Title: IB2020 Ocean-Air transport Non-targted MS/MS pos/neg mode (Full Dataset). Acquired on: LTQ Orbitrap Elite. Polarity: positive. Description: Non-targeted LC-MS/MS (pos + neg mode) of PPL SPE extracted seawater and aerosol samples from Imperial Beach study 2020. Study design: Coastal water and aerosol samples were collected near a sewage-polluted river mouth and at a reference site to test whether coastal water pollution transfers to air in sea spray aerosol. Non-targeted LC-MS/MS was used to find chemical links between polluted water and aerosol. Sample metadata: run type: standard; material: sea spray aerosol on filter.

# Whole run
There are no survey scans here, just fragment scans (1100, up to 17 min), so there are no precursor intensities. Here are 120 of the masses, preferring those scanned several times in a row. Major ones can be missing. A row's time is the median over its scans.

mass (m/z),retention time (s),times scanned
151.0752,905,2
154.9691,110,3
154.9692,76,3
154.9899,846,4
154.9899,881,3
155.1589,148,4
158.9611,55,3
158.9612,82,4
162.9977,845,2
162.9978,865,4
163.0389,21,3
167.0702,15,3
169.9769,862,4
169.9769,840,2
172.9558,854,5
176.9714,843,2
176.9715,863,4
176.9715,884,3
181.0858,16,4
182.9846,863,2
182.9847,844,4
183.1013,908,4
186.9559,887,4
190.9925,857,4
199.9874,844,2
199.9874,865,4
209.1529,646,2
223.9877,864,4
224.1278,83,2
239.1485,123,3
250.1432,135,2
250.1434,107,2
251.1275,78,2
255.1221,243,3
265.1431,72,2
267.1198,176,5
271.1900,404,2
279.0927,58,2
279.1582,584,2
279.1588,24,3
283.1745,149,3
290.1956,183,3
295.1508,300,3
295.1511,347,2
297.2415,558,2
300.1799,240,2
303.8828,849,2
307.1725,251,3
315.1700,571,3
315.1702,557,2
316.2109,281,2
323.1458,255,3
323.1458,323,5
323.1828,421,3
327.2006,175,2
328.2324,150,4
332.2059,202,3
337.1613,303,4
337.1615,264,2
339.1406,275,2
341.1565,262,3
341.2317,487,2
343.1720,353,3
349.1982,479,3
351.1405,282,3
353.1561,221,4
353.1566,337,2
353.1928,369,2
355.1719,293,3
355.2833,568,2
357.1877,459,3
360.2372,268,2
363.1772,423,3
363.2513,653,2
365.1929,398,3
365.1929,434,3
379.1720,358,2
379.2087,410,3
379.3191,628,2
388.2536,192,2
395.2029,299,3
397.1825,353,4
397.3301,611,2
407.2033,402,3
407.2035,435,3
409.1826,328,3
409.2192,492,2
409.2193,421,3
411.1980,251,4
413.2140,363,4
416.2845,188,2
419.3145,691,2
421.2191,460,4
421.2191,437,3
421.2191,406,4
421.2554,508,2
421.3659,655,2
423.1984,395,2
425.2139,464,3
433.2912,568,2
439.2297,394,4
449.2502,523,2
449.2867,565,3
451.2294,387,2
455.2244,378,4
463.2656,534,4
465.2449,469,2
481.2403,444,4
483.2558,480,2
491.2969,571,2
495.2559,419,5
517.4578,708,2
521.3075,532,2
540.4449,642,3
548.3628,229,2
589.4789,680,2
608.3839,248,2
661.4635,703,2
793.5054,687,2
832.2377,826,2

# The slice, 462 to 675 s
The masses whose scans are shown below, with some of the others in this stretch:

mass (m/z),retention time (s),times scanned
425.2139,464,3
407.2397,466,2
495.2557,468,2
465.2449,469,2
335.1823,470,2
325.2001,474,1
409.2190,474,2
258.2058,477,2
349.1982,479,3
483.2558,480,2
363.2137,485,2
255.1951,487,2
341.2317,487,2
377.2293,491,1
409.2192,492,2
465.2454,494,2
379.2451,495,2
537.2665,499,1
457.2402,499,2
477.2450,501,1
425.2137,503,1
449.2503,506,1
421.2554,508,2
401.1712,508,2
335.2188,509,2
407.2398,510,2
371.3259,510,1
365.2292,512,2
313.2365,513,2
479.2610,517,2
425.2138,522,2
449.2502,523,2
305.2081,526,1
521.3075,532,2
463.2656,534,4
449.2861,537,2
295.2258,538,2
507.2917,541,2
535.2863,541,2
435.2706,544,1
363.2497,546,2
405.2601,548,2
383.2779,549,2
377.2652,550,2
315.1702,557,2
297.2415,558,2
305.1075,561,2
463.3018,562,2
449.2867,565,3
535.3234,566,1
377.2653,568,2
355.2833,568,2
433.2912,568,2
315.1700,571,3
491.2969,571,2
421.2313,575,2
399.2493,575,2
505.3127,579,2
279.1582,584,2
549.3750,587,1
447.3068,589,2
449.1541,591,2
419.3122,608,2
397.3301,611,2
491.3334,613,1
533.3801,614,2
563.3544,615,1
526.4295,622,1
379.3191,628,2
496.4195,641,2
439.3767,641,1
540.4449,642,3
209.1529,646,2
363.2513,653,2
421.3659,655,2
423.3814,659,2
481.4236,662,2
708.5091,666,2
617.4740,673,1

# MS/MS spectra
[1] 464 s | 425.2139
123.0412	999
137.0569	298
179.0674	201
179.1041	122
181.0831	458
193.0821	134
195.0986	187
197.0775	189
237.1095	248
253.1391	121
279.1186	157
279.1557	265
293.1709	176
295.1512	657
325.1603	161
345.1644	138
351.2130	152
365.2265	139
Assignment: Ion C20H34NaO8+, likely [M+Na]+ of C20H34O8; structure open.
Fragment ions: 123.0412 C5H8NaO2+ | 137.0569 C6H10NaO2+ | 179.0674 C8H12NaO3+ | 179.1041 C9H16NaO2+ | 181.0831 C8H14NaO3+ | 193.0821 C9H14NaO3+ | 195.0986 C9H16NaO3+ | 197.0775 C8H14NaO4+ | 253.1391 C12H22NaO4+ (C8H12O4 lost) | 279.1186 C13H20NaO5+ (C7H14O3 lost) | 279.1557 C14H24NaO4+ (C6H10O4 lost) | 293.1709 C15H26NaO4+ (C5H8O4 lost) | 325.1603 C15H26NaO6+ (C5H8O2 lost) | 351.2130 C18H32NaO5+ (C2H2O3 lost)

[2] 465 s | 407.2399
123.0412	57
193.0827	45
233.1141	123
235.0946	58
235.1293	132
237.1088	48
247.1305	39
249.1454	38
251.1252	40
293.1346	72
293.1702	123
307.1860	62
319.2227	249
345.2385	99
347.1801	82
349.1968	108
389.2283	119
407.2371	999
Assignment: Ion C21H36NaO6+, likely [M+Na]+ of C21H36O6; structure open.
Fragment ions: 123.0412 C5H8NaO2+ | 193.0827 C9H14NaO3+ | 233.1141 C12H18NaO3+ (C9H18O3 lost) | 235.0946 C11H16NaO4+ (C10H20O2 lost) | 235.1293 C12H20NaO3+ (C9H16O3 lost) | 237.1088 C11H18NaO4+ (C10H18O2 lost) | 247.1305 C13H20NaO3+ (C8H16O3 lost) | 249.1454 C13H22NaO3+ (C8H14O3 lost) | 293.1346 C14H22NaO5+ (C7H14O lost) | 293.1702 C15H26NaO4+ (C6H10O2 lost) | 307.1860 C16H28NaO4+ (C5H8O2 lost) | 319.2227 C18H32NaO3+ (C3H4O3 lost) | 345.2385 C20H34NaO3+ (CH2O3 lost) | 347.1801 C18H28NaO5+ (C3H8O lost) | 389.2283 C21H34NaO5+ (H2O lost) | 407.2371 C21H36NaO6+ precursor

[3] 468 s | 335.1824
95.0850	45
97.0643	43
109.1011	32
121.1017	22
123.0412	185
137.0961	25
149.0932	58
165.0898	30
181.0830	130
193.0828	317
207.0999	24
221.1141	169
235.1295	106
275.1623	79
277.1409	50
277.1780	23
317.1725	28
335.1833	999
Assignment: Ion C17H28NaO5+, likely [M+Na]+ of C17H28O5; structure open.
Fragment ions: 95.0850 C7H11+ | 97.0643 C6H9O+ | 109.1011 C8H13+ | 121.1017 C9H13+ | 123.0412 C5H8NaO2+ | 137.0961 C9H13O+ (C8H15NaO4 lost) | 149.0932 C8H14NaO+ (C9H14O4 lost) | 165.0898 C10H13O2+ (C7H15NaO3 lost) | 181.0830 C8H14NaO3+ (C9H14O2 lost) | 193.0828 C9H14NaO3+ (C8H14O2 lost) | 221.1141 C11H18NaO3+ (C6H10O2 lost) | 235.1295 C12H20NaO3+ (C5H8O2 lost) | 317.1725 C17H26NaO4+ (H2O lost) | 335.1833 C17H28NaO5+ precursor

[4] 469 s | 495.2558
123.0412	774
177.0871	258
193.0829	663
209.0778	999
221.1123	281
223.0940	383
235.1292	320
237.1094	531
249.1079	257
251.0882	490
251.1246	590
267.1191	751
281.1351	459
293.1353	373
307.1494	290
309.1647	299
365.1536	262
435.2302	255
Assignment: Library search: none. Ranked ion formulas (unconfirmed): C24H40NaO9+, score 0.16.

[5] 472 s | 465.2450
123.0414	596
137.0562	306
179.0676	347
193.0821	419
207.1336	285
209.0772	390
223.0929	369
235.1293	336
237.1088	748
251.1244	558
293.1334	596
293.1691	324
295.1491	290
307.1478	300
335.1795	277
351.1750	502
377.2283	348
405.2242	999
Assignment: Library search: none. Formula: undetermined. Losses from the precursor: C2H4O2 to 405.2242.

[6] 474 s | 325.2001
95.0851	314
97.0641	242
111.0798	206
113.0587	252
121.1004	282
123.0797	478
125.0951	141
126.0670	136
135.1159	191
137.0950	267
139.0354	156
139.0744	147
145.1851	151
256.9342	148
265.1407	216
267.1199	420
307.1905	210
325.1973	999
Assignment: Best ion formula, uncertain: C18H29O5+.
Fragment ions: 95.0851 C7H11+ | 97.0641 C6H9O+ | 111.0798 C7H11O+ | 113.0587 C6H9O2+ | 121.1004 C9H13+ | 125.0951 C8H13O+ | 135.1159 C10H15+ (C8H14O5 lost) | 137.0950 C9H13O+ (C9H16O4 lost) | 139.0744 C8H11O2+ (C10H18O3 lost) | 265.1407 C15H21O4+ (C3H8O lost) | 267.1199 C14H19O5+ (C4H10 lost) | 307.1905 C18H27O4+ (H2O lost) | 325.1973 C18H29O5+ precursor

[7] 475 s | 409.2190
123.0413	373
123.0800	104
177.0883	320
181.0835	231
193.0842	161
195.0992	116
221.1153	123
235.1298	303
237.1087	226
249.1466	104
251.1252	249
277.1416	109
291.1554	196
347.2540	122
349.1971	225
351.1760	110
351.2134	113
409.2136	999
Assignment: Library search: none. Ranked ion formulas (unconfirmed): C20H34NaO7+, score 0.14. Losses from the precursor: C2H4O2 to 349.1971.

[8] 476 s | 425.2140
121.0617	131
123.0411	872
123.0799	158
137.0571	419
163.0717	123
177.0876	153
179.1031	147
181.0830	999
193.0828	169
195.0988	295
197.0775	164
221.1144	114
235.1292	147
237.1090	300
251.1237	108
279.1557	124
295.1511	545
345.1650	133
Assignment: Ion C20H34NaO8+, likely [M+Na]+ of C20H34O8; structure open.
Fragment ions: 121.0617 C6H10NaO+ | 123.0411 C5H8NaO2+ | 137.0571 C6H10NaO2+ | 163.0717 C8H12NaO2+ | 177.0876 C9H14NaO2+ | 179.1031 C9H16NaO2+ | 181.0830 C8H14NaO3+ | 193.0828 C9H14NaO3+ | 195.0988 C9H16NaO3+ | 197.0775 C8H14NaO4+ | 221.1144 C11H18NaO3+ | 235.1292 C12H20NaO3+ (C8H14O5 lost) | 237.1090 C11H18NaO4+ (C9H16O4 lost) | 251.1237 C12H20NaO4+ (C8H14O4 lost) | 279.1557 C14H24NaO4+ (C6H10O4 lost)

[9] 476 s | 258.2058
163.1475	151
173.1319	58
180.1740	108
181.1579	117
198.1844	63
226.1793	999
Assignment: Ion C14H28NO3+, likely [M+H]+ of C14H27NO3; structure open. Class: Fatty Acyls.
Fragment ions: 163.1475 C12H19+ | 173.1319 C13H17+ | 180.1740 C12H22N+ (C2H6O3 lost) | 181.1579 C12H21O+ (C2H7NO2 lost) | 198.1844 C12H24NO+ (C2H4O2 lost) | 226.1793 C13H24NO2+ (CH4O lost)
Candidates for C14H27NO3 [M+H]+, with the chance of each: COC(=O)CCCCCCCCCCCC(N)=O (in silico) (0.09) | 14-amino-14-oxotetradecanoic acid, NC(=O)CCCCCCCCCCCCC(=O)O (in silico) (0.03) | none of these (0.88)

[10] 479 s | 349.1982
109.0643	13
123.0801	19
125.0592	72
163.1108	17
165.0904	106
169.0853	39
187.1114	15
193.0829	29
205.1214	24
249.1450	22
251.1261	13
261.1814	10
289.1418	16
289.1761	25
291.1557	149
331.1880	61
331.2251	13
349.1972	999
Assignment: Best ion formula, uncertain: C18H30NaO5+. This scan alone may not settle the call.
Fragment ions: 109.0643 C7H9O+ | 125.0592 C7H9O2+ | 163.1108 C11H15O+ (C7H15NaO4 lost) | 165.0904 C10H13O2+ (C8H17NaO3 lost) | 169.0853 C9H13O3+ (C9H17NaO2 lost) | 187.1114 C13H15O+ | 193.0829 C9H14NaO3+ (C9H16O2 lost) | 205.1214 C13H17O2+ | 249.1450 C13H22NaO3+ (C5H8O2 lost) | 261.1814 C15H26NaO2+ (C3H4O3 lost) | 289.1418 C15H22NaO4+ (C3H8O lost) | 289.1761 C16H26NaO3+ (C2H4O2 lost) | 331.1880 C18H28NaO4+ (H2O lost) | 349.1972 C18H30NaO5+ precursor

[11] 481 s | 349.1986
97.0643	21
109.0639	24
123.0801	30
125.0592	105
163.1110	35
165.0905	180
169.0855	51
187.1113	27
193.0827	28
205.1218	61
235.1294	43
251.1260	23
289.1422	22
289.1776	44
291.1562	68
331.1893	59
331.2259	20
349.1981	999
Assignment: Best ion formula, uncertain: C18H30NaO5+. This scan alone may not settle the call.
Fragment ions: 97.0643 C6H9O+ | 109.0639 C7H9O+ | 125.0592 C7H9O2+ | 163.1110 C11H15O+ (C7H15NaO4 lost) | 165.0905 C10H13O2+ (C8H17NaO3 lost) | 169.0855 C9H13O3+ (C9H17NaO2 lost) | 187.1113 C13H15O+ | 193.0827 C9H14NaO3+ (C9H16O2 lost) | 205.1218 C13H17O2+ | 235.1294 C12H20NaO3+ (C6H10O2 lost) | 349.1981 C18H30NaO5+ precursor

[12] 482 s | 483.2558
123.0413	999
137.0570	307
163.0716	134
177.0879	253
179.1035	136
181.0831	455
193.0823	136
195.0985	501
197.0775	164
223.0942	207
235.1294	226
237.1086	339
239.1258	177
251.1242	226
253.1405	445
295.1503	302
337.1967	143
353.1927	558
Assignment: Best ion formula, uncertain: C23H40NaO9+. This scan alone may not settle the call.
Fragment ions: 123.0413 C5H8NaO2+ | 137.0570 C6H10NaO2+ | 163.0716 C8H12NaO2+ | 177.0879 C9H14NaO2+ | 179.1035 C9H16NaO2+ | 181.0831 C8H14NaO3+ | 193.0823 C9H14NaO3+ | 195.0985 C9H16NaO3+ | 197.0775 C8H14NaO4+ | 235.1294 C12H20NaO3+ | 237.1086 C11H18NaO4+ | 251.1242 C12H20NaO4+ | 295.1503 C14H24NaO5+ (C9H16O4 lost) | 337.1967 C17H30NaO5+ (C6H10O4 lost)

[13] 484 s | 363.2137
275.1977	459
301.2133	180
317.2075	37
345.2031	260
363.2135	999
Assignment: Ion C19H32NaO5+, likely [M+Na]+ of C19H32O5; structure open.
Fragment ions: 301.2133 C18H30NaO2+ (CH2O3 lost) | 317.2075 C18H30NaO3+ (CH2O2 lost) | 345.2031 C19H30NaO4+ (H2O lost) | 363.2135 C19H32NaO5+ precursor

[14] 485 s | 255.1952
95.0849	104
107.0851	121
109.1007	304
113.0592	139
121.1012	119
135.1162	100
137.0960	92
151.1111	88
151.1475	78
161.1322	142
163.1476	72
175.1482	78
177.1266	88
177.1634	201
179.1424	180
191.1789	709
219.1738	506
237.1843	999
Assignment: The ion is C15H27O3+.
Fragment ions: 95.0849 C7H11+ (C8H16O3 lost) | 107.0851 C8H11+ (C7H16O3 lost) | 109.1007 C8H13+ (C7H14O3 lost) | 113.0592 C6H9O2+ (C9H18O lost) | 121.1012 C9H13+ (C6H14O3 lost) | 135.1162 C10H15+ (C5H12O3 lost) | 137.0960 C9H13O+ (C6H14O2 lost) | 151.1111 C10H15O+ (C5H12O2 lost) | 151.1475 C11H19+ (C4H8O3 lost) | 161.1322 C12H17+ | 163.1476 C12H19+ (C3H8O3 lost) | 175.1482 C13H19+ | 177.1266 C12H17O+ | 177.1634 C13H21+ (C2H6O3 lost) | 179.1424 C12H19O+ (C3H8O2 lost) | 191.1789 C14H23+ (CH2O2 + H2O lost) | 219.1738 C15H23O+ (2 H2O lost) | 237.1843 C15H25O2+ (H2O lost)

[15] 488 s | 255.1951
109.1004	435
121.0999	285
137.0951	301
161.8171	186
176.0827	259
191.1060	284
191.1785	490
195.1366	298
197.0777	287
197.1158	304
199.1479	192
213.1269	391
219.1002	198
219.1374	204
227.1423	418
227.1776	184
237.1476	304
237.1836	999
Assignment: The ion is C15H27O3+.

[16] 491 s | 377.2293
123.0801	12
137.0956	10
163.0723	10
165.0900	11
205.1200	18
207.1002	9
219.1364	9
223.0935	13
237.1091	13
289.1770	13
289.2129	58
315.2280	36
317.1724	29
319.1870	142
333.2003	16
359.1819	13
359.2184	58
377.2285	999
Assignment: Best ion formula, uncertain: C20H34NaO5+.
Fragment ions: 137.0956 C9H13O+ | 163.0723 C8H12NaO2+ | 165.0900 C10H13O2+ | 207.1002 C12H15O3+ | 219.1364 C14H19O2+ | 223.0935 C10H16NaO4+ (C10H18O lost) | 237.1091 C11H18NaO4+ (C9H16O lost) | 315.2280 C19H32NaO2+ (CH2O3 lost) | 317.1724 C17H26NaO4+ (C3H8O lost) | 333.2003 C18H30NaO4+ (C2H4O lost) | 359.2184 C20H32NaO4+ (H2O lost) | 377.2285 C20H34NaO5+ precursor

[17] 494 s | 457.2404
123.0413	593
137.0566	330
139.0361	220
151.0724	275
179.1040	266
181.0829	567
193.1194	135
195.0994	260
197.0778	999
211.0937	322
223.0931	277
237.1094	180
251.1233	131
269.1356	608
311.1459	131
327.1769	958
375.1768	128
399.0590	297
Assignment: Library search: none. Ranked ion formulas (unconfirmed): C21H38NaO9+, score 0.12.

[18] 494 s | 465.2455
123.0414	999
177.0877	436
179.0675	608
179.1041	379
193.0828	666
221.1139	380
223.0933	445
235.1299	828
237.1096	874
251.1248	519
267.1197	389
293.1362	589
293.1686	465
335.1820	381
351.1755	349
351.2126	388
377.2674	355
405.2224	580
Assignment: Best ion formula, uncertain: C23H38NaO8+. This scan alone may not settle the call.
Fragment ions: 123.0414 C5H8NaO2+ | 177.0877 C9H14NaO2+ | 179.0675 C8H12NaO3+ | 179.1041 C9H16NaO2+ | 193.0828 C9H14NaO3+ | 221.1139 C11H18NaO3+ | 223.0933 C10H16NaO4+ | 235.1299 C12H20NaO3+ | 251.1248 C12H20NaO4+ | 351.1755 C17H28NaO6+ (C6H10O2 lost) | 405.2224 C21H34NaO6+ (C2H4O2 lost)

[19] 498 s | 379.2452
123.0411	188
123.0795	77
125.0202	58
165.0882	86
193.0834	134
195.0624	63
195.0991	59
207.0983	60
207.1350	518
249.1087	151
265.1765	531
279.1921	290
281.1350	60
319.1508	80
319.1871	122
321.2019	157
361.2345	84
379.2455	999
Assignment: Ion C20H36NaO5+, likely [M+Na]+ of C20H36O5; structure open.
Fragment ions: 123.0411 C5H8NaO2+ | 125.0202 C4H6NaO3+ | 165.0882 C8H14NaO2+ | 193.0834 C9H14NaO3+ (C11H22O2 lost) | 195.0624 C8H12NaO4+ (C12H24O lost) | 195.0991 C9H16NaO3+ (C11H20O2 lost) | 207.0983 C10H16NaO3+ (C10H20O2 lost) | 207.1350 C11H20NaO2+ (C9H16O3 lost) | 249.1087 C12H18NaO4+ (C8H18O lost) | 265.1765 C14H26NaO3+ (C6H10O2 lost) | 279.1921 C15H28NaO3+ (C5H8O2 lost) | 281.1350 C13H22NaO5+ (C7H14 lost) | 319.1871 C17H28NaO4+ (C3H8O lost) | 321.2019 C17H30NaO4+ (C3H6O lost) | 361.2345 C20H34NaO4+ (H2O lost) | 379.2455 C20H36NaO5+ precursor
Candidates for C20H36O5 [M+Na]+, with the chance of each: CCC1OC(=O)C(C)C(O)C(C)C(O)C(C)CC(C)C(=O)CCC1C (0.34) | CCC1OC(=O)C(C)C(O)C(C)C(O)C(C)CCC(=O)C(C)CC1C (0.15) | CCC1OC(=O)C(C)C(O)C(C)CC(C)CCC(=O)C(C)C(O)C1C (0.07) | CCC1OC(=O)C(C)C(O)C(C)CC(C)CC(C)C(=O)CC(O)C1C (0.05) | none of these (0.39)

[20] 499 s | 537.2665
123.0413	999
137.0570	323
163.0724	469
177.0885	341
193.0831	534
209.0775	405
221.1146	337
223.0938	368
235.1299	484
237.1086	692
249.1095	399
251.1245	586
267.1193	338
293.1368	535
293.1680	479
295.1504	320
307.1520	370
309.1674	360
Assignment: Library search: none. Ranked ion formulas (unconfirmed): C26H42NaO10+, score 0.12.

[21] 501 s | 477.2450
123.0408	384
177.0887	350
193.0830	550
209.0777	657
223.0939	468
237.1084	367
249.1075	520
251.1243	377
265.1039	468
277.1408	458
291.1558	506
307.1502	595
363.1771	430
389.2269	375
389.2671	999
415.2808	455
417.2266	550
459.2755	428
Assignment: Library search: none. Ranked ion formulas (unconfirmed): C24H38NaO8+, score 0.11.

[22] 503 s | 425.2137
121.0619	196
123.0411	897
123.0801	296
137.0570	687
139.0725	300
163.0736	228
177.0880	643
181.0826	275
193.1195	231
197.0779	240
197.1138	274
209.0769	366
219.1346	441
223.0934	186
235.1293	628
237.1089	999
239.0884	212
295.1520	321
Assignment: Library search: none. Ranked ion formulas (unconfirmed): C20H34NaO8+, score 0.16.

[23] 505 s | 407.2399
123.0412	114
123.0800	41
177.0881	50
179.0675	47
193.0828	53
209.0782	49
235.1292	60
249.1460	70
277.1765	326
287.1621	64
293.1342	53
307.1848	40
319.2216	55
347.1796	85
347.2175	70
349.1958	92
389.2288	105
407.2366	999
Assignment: Best ion formula, uncertain: C21H36NaO6+.
Fragment ions: 123.0412 C5H8NaO2+ | 177.0881 C9H14NaO2+ | 179.0675 C8H12NaO3+ | 193.0828 C9H14NaO3+ | 209.0782 C9H14NaO4+ (C12H22O2 lost) | 235.1292 C12H20NaO3+ (C9H16O3 lost) | 277.1765 C15H26NaO3+ (C6H10O3 lost) | 293.1342 C14H22NaO5+ (C7H14O lost) | 307.1848 C16H28NaO4+ (C5H8O2 lost) | 319.2216 C18H32NaO3+ (C3H4O3 lost) | 347.1796 C18H28NaO5+ (C3H8O lost) | 347.2175 C19H32NaO4+ (C2H4O2 lost) | 349.1958 C18H30NaO5+ (C3H6O lost) | 389.2288 C21H34NaO5+ (H2O lost) | 407.2366 C21H36NaO6+ precursor

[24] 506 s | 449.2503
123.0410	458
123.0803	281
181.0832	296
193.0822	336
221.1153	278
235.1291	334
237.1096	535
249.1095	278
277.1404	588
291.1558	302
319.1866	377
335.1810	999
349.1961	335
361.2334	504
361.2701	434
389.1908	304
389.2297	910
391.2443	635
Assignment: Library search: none. Ranked ion formulas (unconfirmed): C23H38NaO7+, score 0.15. Losses from the precursor: C2H4O2 to 389.2297.

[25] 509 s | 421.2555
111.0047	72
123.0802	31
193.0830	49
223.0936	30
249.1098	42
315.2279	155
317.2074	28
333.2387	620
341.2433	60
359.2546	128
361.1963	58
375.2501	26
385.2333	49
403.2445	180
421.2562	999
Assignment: Ion C22H38NaO6+, likely [M+Na]+ of C22H38O6; structure open.
Fragment ions: 111.0047 C3H4NaO3+ | 193.0830 C9H14NaO3+ | 223.0936 C10H16NaO4+ (C12H22O2 lost) | 249.1098 C12H18NaO4+ (C10H20O2 lost) | 315.2279 C19H32NaO2+ (C3H6O4 lost) | 341.2433 C21H34NaO2+ (CH4O4 lost) | 359.2546 C21H36NaO3+ (CH2O3 lost) | 361.1963 C19H30NaO5+ (C3H8O lost) | 375.2501 C21H36NaO4+ (CH2O2 lost) | 403.2445 C22H36NaO5+ (H2O lost) | 421.2562 C22H38NaO6+ precursor

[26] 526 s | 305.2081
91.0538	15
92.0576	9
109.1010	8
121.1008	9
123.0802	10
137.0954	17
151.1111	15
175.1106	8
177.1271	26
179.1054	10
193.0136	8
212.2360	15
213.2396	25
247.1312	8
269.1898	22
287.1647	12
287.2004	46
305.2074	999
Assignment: Best ion formula, uncertain: C19H29O3+. The call may need more than this one scan.
Fragment ions: 91.0538 C7H7+ | 109.1010 C8H13+ (C11H16O3 lost) | 121.1008 C9H13+ (C10H16O3 lost) | 137.0954 C9H13O+ (C10H16O2 lost) | 151.1111 C10H15O+ (C9H14O2 lost) | 175.1106 C12H15O+ (C7H14O2 lost) | 177.1271 C12H17O+ (C7H12O2 lost) | 179.1054 C11H15O2+ (C8H14O lost) | 247.1312 C15H19O3+ (C4H10 lost) | 269.1898 C19H25O+ (2 H2O lost) | 287.2004 C19H27O2+ (H2O lost) | 305.2074 C19H29O3+ precursor

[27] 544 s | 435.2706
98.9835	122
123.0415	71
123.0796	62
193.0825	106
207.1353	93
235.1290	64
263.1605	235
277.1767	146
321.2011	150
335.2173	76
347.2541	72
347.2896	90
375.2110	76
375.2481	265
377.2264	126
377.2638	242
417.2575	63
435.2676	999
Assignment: Best ion formula, uncertain: C23H40NaO6+.
Fragment ions: 123.0415 C5H8NaO2+ | 193.0825 C9H14NaO3+ | 207.1353 C11H20NaO2+ | 235.1290 C12H20NaO3+ | 263.1605 C14H24NaO3+ (C9H16O3 lost) | 321.2011 C17H30NaO4+ (C6H10O2 lost) | 335.2173 C18H32NaO4+ (C5H8O2 lost) | 347.2896 C21H40NaO2+ (C2O4 lost) | 375.2110 C20H32NaO5+ (C3H8O lost) | 375.2481 C21H36NaO4+ (C2H4O2 lost) | 377.2264 C20H34NaO5+ (C3H6O lost) | 377.2638 C21H38NaO4+ (C2H2O2 lost) | 417.2575 C23H38NaO5+ (H2O lost) | 435.2676 C23H40NaO6+ precursor

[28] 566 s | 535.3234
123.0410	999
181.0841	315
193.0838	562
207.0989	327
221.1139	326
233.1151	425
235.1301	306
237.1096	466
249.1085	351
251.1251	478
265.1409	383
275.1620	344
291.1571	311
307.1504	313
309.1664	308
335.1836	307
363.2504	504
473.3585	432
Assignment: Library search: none. Ranked ion formulas (unconfirmed): C28H48NaO8+, score 0.18.

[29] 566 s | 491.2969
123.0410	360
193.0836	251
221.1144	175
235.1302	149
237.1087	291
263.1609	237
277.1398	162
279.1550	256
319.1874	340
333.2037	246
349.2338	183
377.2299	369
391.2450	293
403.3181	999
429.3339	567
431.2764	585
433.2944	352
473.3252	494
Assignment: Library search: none. Formula: undetermined. Losses from the precursor: C2H4O2 to 431.2764.

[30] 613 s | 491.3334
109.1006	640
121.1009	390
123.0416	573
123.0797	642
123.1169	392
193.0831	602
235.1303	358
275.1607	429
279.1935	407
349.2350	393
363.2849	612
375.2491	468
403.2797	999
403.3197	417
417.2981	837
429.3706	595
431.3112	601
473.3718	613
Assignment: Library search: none. Ranked ion formulas (unconfirmed): C27H48NaO6+, score 0.12. Losses from the precursor: C2H4O2 to 431.3112. By mass alone: 123.1169 C9H15+, 121.1009 C9H13+, 109.1006 C8H13+.

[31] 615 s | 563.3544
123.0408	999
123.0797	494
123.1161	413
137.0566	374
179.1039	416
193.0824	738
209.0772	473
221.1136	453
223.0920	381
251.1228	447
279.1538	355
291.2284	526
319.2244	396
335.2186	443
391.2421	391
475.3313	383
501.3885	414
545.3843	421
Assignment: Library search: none. Formula: undetermined. By mass alone: 123.1161 C9H15+.

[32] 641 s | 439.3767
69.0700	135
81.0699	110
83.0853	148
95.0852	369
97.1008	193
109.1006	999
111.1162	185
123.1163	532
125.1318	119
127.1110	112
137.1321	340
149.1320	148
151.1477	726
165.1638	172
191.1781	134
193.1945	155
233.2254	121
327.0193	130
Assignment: Ion C27H51O4+, likely [M+H]+ of C27H50O4; structure open.
Fragment ions: 69.0700 C5H9+ | 81.0699 C6H9+ | 83.0853 C6H11+ | 95.0852 C7H11+ | 97.1008 C7H13+ | 109.1006 C8H13+ | 111.1162 C8H15+ | 123.1163 C9H15+ | 125.1318 C9H17+ | 127.1110 C8H15O+ | 137.1321 C10H17+ | 149.1320 C11H17+ | 151.1477 C11H19+ | 165.1638 C12H21+ | 191.1781 C14H23+ | 193.1945 C14H25+ | 233.2254 C17H29+

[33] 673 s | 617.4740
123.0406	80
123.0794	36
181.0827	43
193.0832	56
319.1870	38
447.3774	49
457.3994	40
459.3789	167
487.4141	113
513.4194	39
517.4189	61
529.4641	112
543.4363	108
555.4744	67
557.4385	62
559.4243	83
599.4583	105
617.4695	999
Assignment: Ion C36H66NaO6+, likely [M+Na]+ of C36H66O6; structure open. This scan alone may not settle the call.
Fragment ions: 123.0406 C5H8NaO2+ | 181.0827 C8H14NaO3+ | 193.0832 C9H14NaO3+ | 447.3774 C27H52NaO3+ (C9H14O3 lost) | 487.4141 C32H55O3+ | 517.4189 C31H58NaO4+ (C5H8O2 lost) | 555.4744 C35H64NaO3+ (CH2O3 lost) | 599.4583 C36H64NaO5+ (H2O lost) | 617.4695 C36H66NaO6+ precursor

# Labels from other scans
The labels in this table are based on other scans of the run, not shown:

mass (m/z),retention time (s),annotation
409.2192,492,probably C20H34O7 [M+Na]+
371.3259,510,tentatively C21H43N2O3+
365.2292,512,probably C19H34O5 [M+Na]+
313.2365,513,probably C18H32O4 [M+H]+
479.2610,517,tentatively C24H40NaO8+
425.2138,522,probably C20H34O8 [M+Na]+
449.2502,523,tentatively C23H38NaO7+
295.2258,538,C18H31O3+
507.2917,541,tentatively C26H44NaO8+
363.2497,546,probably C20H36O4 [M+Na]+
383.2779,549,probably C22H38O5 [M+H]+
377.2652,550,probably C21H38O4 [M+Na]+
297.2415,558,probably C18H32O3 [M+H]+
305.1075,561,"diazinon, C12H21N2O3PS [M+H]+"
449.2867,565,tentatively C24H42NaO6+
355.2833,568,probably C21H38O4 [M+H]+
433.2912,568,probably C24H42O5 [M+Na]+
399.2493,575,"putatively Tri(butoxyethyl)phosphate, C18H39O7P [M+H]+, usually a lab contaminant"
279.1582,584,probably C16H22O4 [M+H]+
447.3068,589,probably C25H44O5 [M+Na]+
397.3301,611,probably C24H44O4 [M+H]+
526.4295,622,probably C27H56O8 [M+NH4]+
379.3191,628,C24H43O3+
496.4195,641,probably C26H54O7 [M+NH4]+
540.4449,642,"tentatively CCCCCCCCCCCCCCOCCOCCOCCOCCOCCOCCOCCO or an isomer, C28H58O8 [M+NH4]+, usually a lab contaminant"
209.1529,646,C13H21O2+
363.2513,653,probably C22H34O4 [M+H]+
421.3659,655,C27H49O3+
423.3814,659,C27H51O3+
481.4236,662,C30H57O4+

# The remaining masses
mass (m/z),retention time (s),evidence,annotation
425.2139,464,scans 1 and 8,probably C20H34O8 [M+Na]+
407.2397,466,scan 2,probably C21H36O6 [M+Na]+
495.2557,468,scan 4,unassigned
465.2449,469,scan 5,unassigned
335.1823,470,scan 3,probably C17H28O5 [M+Na]+
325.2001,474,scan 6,tentatively C18H29O5+
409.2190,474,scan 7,unassigned
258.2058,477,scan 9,probably C14H27NO3 [M+H]+
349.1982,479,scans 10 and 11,tentatively C18H30NaO5+
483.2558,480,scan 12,tentatively C23H40NaO9+
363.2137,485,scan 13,probably C19H32O5 [M+Na]+
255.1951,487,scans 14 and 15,C15H27O3+
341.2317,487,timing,probably [M+H]+ of the molecule that gives 363.2137 (C19H32O5)
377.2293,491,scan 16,tentatively C20H34NaO5+
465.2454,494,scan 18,tentatively C23H38NaO8+
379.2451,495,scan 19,probably C20H36O5 [M+Na]+
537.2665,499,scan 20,unassigned
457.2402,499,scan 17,unassigned
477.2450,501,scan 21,unassigned
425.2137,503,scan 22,unassigned
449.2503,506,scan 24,unassigned
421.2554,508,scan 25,probably C22H38O6 [M+Na]+
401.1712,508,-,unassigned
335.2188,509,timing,probably [M+Na]+ of the molecule that gives 313.2365 (C18H32O4)
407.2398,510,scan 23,tentatively C21H36NaO6+
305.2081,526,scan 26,tentatively C19H29O3+
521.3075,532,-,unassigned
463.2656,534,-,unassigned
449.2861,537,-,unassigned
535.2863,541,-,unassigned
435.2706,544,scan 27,tentatively C23H40NaO6+
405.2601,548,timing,probably [M+Na]+ of the molecule that gives 383.2779 (C22H38O5)
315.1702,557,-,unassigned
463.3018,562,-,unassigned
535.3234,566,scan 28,unassigned
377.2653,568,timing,probably [M+Na]+ of the molecule that gives 355.2833 (C21H38O4)
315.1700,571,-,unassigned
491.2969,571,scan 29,unassigned
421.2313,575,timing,"probably [M+Na]+ of the molecule that gives 399.2493 (putatively Tri(butoxyethyl)phosphate), usually a lab contaminant"
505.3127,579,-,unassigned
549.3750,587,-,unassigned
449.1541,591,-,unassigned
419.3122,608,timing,probably [M+Na]+ of the molecule that gives 397.3301 (C24H44O4)
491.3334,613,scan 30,unassigned
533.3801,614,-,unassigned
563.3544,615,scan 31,unassigned
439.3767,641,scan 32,probably C27H50O4 [M+H]+
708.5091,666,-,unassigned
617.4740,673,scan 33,probably C36H66O6 [M+Na]+

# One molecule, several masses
- At 485 s, 2 masses probably come from one molecule, C19H32O5: 363.2137 [M+Na]+ and 341.2317 [M+H]+.
- At 513 s, 2 masses probably come from one molecule, C18H32O4: 313.2365 [M+H]+ and 335.2188 [M+Na]+.
- At 549 s, 2 masses probably come from one molecule, C22H38O5: 383.2779 [M+H]+ and 405.2601 [M+Na]+.
- At 568 s, 2 masses probably come from one molecule, C21H38O4: 355.2833 [M+H]+ and 377.2653 [M+Na]+.
- At 575 s, 2 masses probably come from one molecule, putatively Tri(butoxyethyl)phosphate (C18H39O7P), usually a lab contaminant: 399.2493 [M+H]+ and 421.2313 [M+Na]+.
- At 611 s, 2 masses probably come from one molecule, C24H44O4: 397.3301 [M+H]+ and 419.3122 [M+Na]+.